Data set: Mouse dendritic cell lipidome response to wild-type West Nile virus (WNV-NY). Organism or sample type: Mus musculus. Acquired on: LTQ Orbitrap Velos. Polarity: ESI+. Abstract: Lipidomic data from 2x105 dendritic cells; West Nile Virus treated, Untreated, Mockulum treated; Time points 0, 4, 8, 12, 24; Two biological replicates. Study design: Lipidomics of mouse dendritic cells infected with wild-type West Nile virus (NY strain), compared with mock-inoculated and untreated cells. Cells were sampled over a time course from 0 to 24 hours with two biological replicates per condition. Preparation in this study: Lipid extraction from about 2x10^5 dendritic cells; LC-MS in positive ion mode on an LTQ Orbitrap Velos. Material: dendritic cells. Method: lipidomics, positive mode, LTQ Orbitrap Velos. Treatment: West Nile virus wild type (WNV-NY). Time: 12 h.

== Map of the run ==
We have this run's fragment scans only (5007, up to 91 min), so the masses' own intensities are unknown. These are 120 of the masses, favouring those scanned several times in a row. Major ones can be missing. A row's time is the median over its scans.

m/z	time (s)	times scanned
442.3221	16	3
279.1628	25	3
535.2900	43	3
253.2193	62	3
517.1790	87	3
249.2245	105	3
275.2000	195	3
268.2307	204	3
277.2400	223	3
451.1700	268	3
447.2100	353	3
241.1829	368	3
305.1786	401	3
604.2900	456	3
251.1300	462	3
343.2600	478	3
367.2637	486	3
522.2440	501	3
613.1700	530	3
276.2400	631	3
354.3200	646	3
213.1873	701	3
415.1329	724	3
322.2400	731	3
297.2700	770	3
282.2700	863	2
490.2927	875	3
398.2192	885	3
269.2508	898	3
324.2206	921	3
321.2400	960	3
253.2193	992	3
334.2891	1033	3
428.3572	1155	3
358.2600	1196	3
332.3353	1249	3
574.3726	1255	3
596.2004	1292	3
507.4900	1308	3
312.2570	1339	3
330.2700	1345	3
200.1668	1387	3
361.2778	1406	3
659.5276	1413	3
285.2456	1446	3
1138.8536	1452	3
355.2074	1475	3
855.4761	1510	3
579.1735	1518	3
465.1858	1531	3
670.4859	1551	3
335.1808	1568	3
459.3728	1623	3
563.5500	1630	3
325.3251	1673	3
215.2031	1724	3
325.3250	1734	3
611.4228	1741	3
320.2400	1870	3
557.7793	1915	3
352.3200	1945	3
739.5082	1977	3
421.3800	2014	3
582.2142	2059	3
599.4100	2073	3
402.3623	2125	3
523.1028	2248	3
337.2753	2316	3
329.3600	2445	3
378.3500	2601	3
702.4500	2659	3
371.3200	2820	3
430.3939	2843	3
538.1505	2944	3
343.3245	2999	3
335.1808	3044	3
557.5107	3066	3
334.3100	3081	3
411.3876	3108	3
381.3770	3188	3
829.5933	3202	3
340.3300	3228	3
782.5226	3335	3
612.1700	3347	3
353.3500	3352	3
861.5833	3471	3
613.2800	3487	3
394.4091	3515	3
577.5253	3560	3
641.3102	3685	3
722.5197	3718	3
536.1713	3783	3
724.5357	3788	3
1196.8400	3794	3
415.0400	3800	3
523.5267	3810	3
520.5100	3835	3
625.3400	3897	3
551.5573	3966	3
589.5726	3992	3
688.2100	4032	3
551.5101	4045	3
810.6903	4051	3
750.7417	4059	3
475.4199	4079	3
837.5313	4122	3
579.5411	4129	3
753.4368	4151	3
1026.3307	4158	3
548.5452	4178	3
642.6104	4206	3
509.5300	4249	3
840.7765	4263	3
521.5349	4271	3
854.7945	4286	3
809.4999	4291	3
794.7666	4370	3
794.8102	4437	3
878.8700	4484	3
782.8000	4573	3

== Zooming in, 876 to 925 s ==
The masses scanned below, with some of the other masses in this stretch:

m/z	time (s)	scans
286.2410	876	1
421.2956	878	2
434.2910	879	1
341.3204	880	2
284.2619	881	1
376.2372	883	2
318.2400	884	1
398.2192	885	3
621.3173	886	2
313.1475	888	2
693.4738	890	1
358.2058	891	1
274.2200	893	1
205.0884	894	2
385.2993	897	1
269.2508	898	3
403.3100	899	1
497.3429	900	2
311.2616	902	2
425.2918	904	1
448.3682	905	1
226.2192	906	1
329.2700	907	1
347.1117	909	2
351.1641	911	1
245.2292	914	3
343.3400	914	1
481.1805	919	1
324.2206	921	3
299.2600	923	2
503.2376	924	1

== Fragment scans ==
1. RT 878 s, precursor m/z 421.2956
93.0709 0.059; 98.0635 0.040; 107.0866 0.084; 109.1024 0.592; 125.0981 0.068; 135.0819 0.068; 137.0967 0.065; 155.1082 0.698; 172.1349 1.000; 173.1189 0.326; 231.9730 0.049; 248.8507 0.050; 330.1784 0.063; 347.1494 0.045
Candidate ion formulas, none certain: C20H41N2O7+, score 0.11. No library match.

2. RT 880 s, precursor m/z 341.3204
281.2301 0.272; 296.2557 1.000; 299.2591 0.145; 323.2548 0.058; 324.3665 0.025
Candidate ion formulas, none certain: C25H41+, score 0.32. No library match.

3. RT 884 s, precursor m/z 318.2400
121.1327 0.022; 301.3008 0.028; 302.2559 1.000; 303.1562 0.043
The ion is C18H33NNaO2+. Another ion of the same compound would help confirm this. Much of the strong signal is not assigned to this ion.

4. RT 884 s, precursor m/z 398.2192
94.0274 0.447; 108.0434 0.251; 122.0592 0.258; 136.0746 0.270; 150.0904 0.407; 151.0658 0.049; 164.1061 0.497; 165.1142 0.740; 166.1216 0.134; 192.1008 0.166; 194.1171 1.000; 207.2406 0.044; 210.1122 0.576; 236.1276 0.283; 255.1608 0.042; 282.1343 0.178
Candidate ion formulas, none certain: C20H32NO7+, score 0.23. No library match.

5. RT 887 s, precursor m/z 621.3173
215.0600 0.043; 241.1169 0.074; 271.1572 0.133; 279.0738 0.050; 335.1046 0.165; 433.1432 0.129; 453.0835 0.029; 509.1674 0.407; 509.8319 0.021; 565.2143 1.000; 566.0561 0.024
The ion is C33H51O7P2+. A better scan would help confirm this. Much of the strong signal is not assigned to this ion.

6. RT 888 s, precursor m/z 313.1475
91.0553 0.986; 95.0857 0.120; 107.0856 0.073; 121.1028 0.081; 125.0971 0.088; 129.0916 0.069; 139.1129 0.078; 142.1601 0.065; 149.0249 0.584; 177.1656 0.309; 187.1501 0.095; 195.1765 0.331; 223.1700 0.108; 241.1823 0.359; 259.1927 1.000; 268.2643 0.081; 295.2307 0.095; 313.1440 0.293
The ion is C19H21O4+.

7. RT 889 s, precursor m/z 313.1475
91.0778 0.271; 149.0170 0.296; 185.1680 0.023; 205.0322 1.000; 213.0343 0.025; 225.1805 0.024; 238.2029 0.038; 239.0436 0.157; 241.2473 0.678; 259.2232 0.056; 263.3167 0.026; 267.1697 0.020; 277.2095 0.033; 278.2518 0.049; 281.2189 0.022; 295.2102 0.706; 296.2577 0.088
The ion is C19H21O4+. A better scan would help confirm this. Much of the strong signal is not assigned to this ion.

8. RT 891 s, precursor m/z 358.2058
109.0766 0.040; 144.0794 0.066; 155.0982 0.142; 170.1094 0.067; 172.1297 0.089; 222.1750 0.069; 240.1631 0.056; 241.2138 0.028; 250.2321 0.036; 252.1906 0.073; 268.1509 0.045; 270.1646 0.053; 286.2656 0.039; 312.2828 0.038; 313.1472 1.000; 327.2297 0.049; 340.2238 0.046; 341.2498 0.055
Tentative composition C21H28NO4+. A better scan would help confirm this. (p = 0.60).
Peak formulas, by exact mass:
- 240.1631 C13H22NO3+
- 313.1472 C19H21O4+

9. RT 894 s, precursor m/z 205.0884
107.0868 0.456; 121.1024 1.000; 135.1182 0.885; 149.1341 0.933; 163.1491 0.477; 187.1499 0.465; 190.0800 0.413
The ion is C12H13O3+. A better scan would help confirm this.

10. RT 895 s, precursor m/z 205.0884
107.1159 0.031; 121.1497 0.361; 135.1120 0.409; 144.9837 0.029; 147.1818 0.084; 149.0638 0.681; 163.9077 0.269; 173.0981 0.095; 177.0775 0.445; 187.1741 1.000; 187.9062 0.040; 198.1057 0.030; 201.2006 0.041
Tentative composition C12H13O3+. A better scan would help confirm this. Much of the strong signal is not assigned to this ion.

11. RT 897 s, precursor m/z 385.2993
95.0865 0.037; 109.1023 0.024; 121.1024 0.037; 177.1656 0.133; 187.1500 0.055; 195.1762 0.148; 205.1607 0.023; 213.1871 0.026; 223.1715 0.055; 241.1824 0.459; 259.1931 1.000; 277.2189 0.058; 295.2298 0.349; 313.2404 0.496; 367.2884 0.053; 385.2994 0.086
Tentative composition C22H41O5+. (p = 0.64).
Ranked candidates for C22H40O5 [M+H]+:
- O=C1CCCCCCCCCCCCC(=O)OCCCCOCCCCO1 (in silico) (13%)
- none of these (87%)
Peak formulas, by exact mass:
- 177.1656 C13H21+
- 187.1500 C14H19+
- 195.1762 C13H23O+
- 223.1715 C14H23O2+
- 241.1824 C14H25O3+
- 259.1931 C14H27O4+
- 295.2298 C18H31O3+
- 313.2404 C18H33O4+
- 367.2884 C22H39O4+
- 385.2994 C22H41O5+ (precursor)

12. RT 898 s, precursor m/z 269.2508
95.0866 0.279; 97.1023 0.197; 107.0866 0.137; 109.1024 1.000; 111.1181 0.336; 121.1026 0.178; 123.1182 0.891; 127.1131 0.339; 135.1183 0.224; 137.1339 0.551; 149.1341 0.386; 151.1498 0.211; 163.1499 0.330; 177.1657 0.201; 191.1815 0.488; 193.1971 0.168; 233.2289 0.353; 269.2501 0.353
Tentative composition C17H33O2+. (p = 0.74).
Peak formulas, by exact mass:
- 95.0866 C7H11+
- 97.1023 C7H13+
- 107.0866 C8H11+
- 109.1024 C8H13+
- 111.1181 C8H15+
- 121.1026 C9H13+
- 123.1182 C9H15+
- 127.1131 C8H15O+
- 135.1183 C10H15+
- 137.1339 C10H17+
- 151.1498 C11H19+
- 191.1815 C14H23+
- 193.1971 C14H25+
- 233.2289 C17H29+
- 269.2501 C17H33O2+ (precursor)

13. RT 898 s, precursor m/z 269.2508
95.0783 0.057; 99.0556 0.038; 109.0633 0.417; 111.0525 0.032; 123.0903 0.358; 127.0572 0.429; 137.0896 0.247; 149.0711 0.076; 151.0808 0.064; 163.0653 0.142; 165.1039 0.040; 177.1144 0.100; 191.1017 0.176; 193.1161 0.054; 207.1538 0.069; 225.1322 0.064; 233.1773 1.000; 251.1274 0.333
Tentative composition C17H33O2+. A better scan would help confirm this. Much of the strong signal is not assigned to this ion.

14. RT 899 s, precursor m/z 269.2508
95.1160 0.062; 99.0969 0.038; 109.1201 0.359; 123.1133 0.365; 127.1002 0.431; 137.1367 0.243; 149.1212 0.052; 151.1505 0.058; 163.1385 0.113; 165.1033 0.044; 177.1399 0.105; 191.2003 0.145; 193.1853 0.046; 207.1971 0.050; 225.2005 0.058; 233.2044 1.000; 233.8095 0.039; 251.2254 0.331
Tentative composition C17H33O2+. A better scan would help confirm this. Much of the strong signal is not assigned to this ion.

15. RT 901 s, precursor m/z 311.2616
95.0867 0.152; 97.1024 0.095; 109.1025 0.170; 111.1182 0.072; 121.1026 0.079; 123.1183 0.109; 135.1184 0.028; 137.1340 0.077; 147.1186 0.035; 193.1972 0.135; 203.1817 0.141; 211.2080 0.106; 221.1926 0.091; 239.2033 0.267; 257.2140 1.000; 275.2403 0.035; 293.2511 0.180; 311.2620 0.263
Tentative composition C19H35O3+. (p = 0.63).
Peak formulas, by exact mass:
- 95.0867 C7H11+
- 97.1024 C7H13+
- 109.1025 C8H13+
- 111.1182 C8H15+
- 121.1026 C9H13+
- 123.1183 C9H15+
- 137.1340 C10H17+
- 193.1972 C14H25+
- 211.2080 C14H27O+
- 221.1926 C15H25O+
- 239.2033 C15H27O2+
- 257.2140 C15H29O3+
- 293.2511 C19H33O2+
- 311.2620 C19H35O3+ (precursor)

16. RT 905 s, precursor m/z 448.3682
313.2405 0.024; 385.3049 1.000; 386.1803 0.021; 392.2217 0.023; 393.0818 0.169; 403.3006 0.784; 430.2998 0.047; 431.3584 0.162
Formula: undetermined. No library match.

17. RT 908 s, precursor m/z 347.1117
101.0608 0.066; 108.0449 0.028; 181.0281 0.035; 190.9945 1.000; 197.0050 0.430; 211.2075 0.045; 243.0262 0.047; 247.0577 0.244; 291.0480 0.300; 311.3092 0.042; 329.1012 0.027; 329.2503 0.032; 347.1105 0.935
Precursor loses C4H8 to 291.0480. Candidate ion formulas, none certain: C13H19N2O9+, score 0.60. Top candidate: [M+H]+ of C13H18N2O9. Assuming C13H19N2O9+: assigned product ions: 291.0480 C9H11N2O9+, 247.0577 C8H11N2O7+, 243.0262 C8H7N2O7+, 197.0050 C3H5N2O8+, 190.9945 C4H3N2O7+, 101.0608 C5H9O2+. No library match.

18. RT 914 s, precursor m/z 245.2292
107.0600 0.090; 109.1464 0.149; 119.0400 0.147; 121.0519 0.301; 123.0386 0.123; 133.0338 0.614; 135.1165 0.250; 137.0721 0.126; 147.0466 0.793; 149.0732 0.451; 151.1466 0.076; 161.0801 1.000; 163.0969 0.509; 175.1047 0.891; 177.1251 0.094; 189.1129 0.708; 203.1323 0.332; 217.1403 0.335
Tentative composition C18H29+. A better scan would help confirm this. Much of the strong signal is not assigned to this ion.

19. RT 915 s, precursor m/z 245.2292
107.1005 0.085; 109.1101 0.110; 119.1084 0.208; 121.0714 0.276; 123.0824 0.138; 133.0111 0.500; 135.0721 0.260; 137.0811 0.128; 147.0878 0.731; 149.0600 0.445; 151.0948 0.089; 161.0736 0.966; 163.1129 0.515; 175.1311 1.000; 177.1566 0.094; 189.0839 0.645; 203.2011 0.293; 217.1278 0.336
Tentative composition C18H29+. A better scan would help confirm this. Much of the strong signal is not assigned to this ion.

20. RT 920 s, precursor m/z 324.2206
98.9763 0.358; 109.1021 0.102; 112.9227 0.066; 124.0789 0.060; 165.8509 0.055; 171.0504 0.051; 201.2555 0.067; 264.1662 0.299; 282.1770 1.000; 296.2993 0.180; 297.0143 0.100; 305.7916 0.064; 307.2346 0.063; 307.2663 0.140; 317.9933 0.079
Tentative composition C18H30NO4+. A better scan would help confirm this.

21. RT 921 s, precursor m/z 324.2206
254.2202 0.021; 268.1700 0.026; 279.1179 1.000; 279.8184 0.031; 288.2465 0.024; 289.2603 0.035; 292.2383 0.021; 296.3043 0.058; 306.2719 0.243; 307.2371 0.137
Tentative composition C18H30NO4+. A better scan would help confirm this. Much of the strong signal is not assigned to this ion.

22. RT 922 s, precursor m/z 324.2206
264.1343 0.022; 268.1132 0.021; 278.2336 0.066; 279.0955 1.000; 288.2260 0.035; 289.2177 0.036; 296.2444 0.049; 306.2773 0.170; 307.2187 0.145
Tentative composition C18H30NO4+. A better scan would help confirm this. Much of the strong signal is not assigned to this ion.

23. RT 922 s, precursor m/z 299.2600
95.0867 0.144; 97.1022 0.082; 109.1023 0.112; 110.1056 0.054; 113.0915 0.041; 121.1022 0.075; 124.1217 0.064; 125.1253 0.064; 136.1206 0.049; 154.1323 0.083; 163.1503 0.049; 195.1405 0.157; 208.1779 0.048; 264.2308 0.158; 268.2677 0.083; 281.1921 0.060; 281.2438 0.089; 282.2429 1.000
Tentative composition C18H35O3+. A better scan would help confirm this.

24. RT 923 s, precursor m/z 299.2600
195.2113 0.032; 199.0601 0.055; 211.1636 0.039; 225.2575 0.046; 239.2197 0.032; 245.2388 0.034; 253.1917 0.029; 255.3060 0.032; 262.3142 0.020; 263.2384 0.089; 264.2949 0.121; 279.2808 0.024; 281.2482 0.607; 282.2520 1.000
C18H35O3+; most likely C18H34O3 as [M+H]+. No structure assigned. Much of the strong signal is not assigned to this ion.

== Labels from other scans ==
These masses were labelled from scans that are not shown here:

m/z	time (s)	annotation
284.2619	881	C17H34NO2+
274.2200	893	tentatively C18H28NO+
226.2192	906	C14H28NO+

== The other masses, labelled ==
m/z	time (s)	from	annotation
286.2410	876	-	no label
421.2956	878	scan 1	no label
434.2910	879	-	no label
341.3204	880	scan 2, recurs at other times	no label (perhaps background, or a peak's tail)
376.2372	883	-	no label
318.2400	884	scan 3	probably C18H33NNaO2+ (the spectrum may be mixed)
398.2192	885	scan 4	no label
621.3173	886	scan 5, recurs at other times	probably C33H51O7P2+ (the spectrum may be mixed) (perhaps background, or a peak's tail)
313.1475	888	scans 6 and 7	probably C19H21O4+
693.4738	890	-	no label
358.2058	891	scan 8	tentatively C21H28NO4+
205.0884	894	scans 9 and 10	probably C12H13O3+
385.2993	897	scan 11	tentatively C22H41O5+
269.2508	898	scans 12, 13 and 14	tentatively C17H33O2+
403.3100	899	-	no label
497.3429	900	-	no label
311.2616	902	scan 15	tentatively C19H35O3+
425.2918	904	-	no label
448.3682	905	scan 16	no label
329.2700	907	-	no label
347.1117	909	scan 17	no label
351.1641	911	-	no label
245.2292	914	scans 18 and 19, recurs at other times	tentatively C18H29+ (the spectrum may be mixed) (perhaps background, or a peak's tail)
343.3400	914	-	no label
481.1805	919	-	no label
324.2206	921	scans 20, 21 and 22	tentatively C18H30NO4+
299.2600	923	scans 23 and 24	probably C18H34O3 [M+H]+ (the spectrum may be mixed)
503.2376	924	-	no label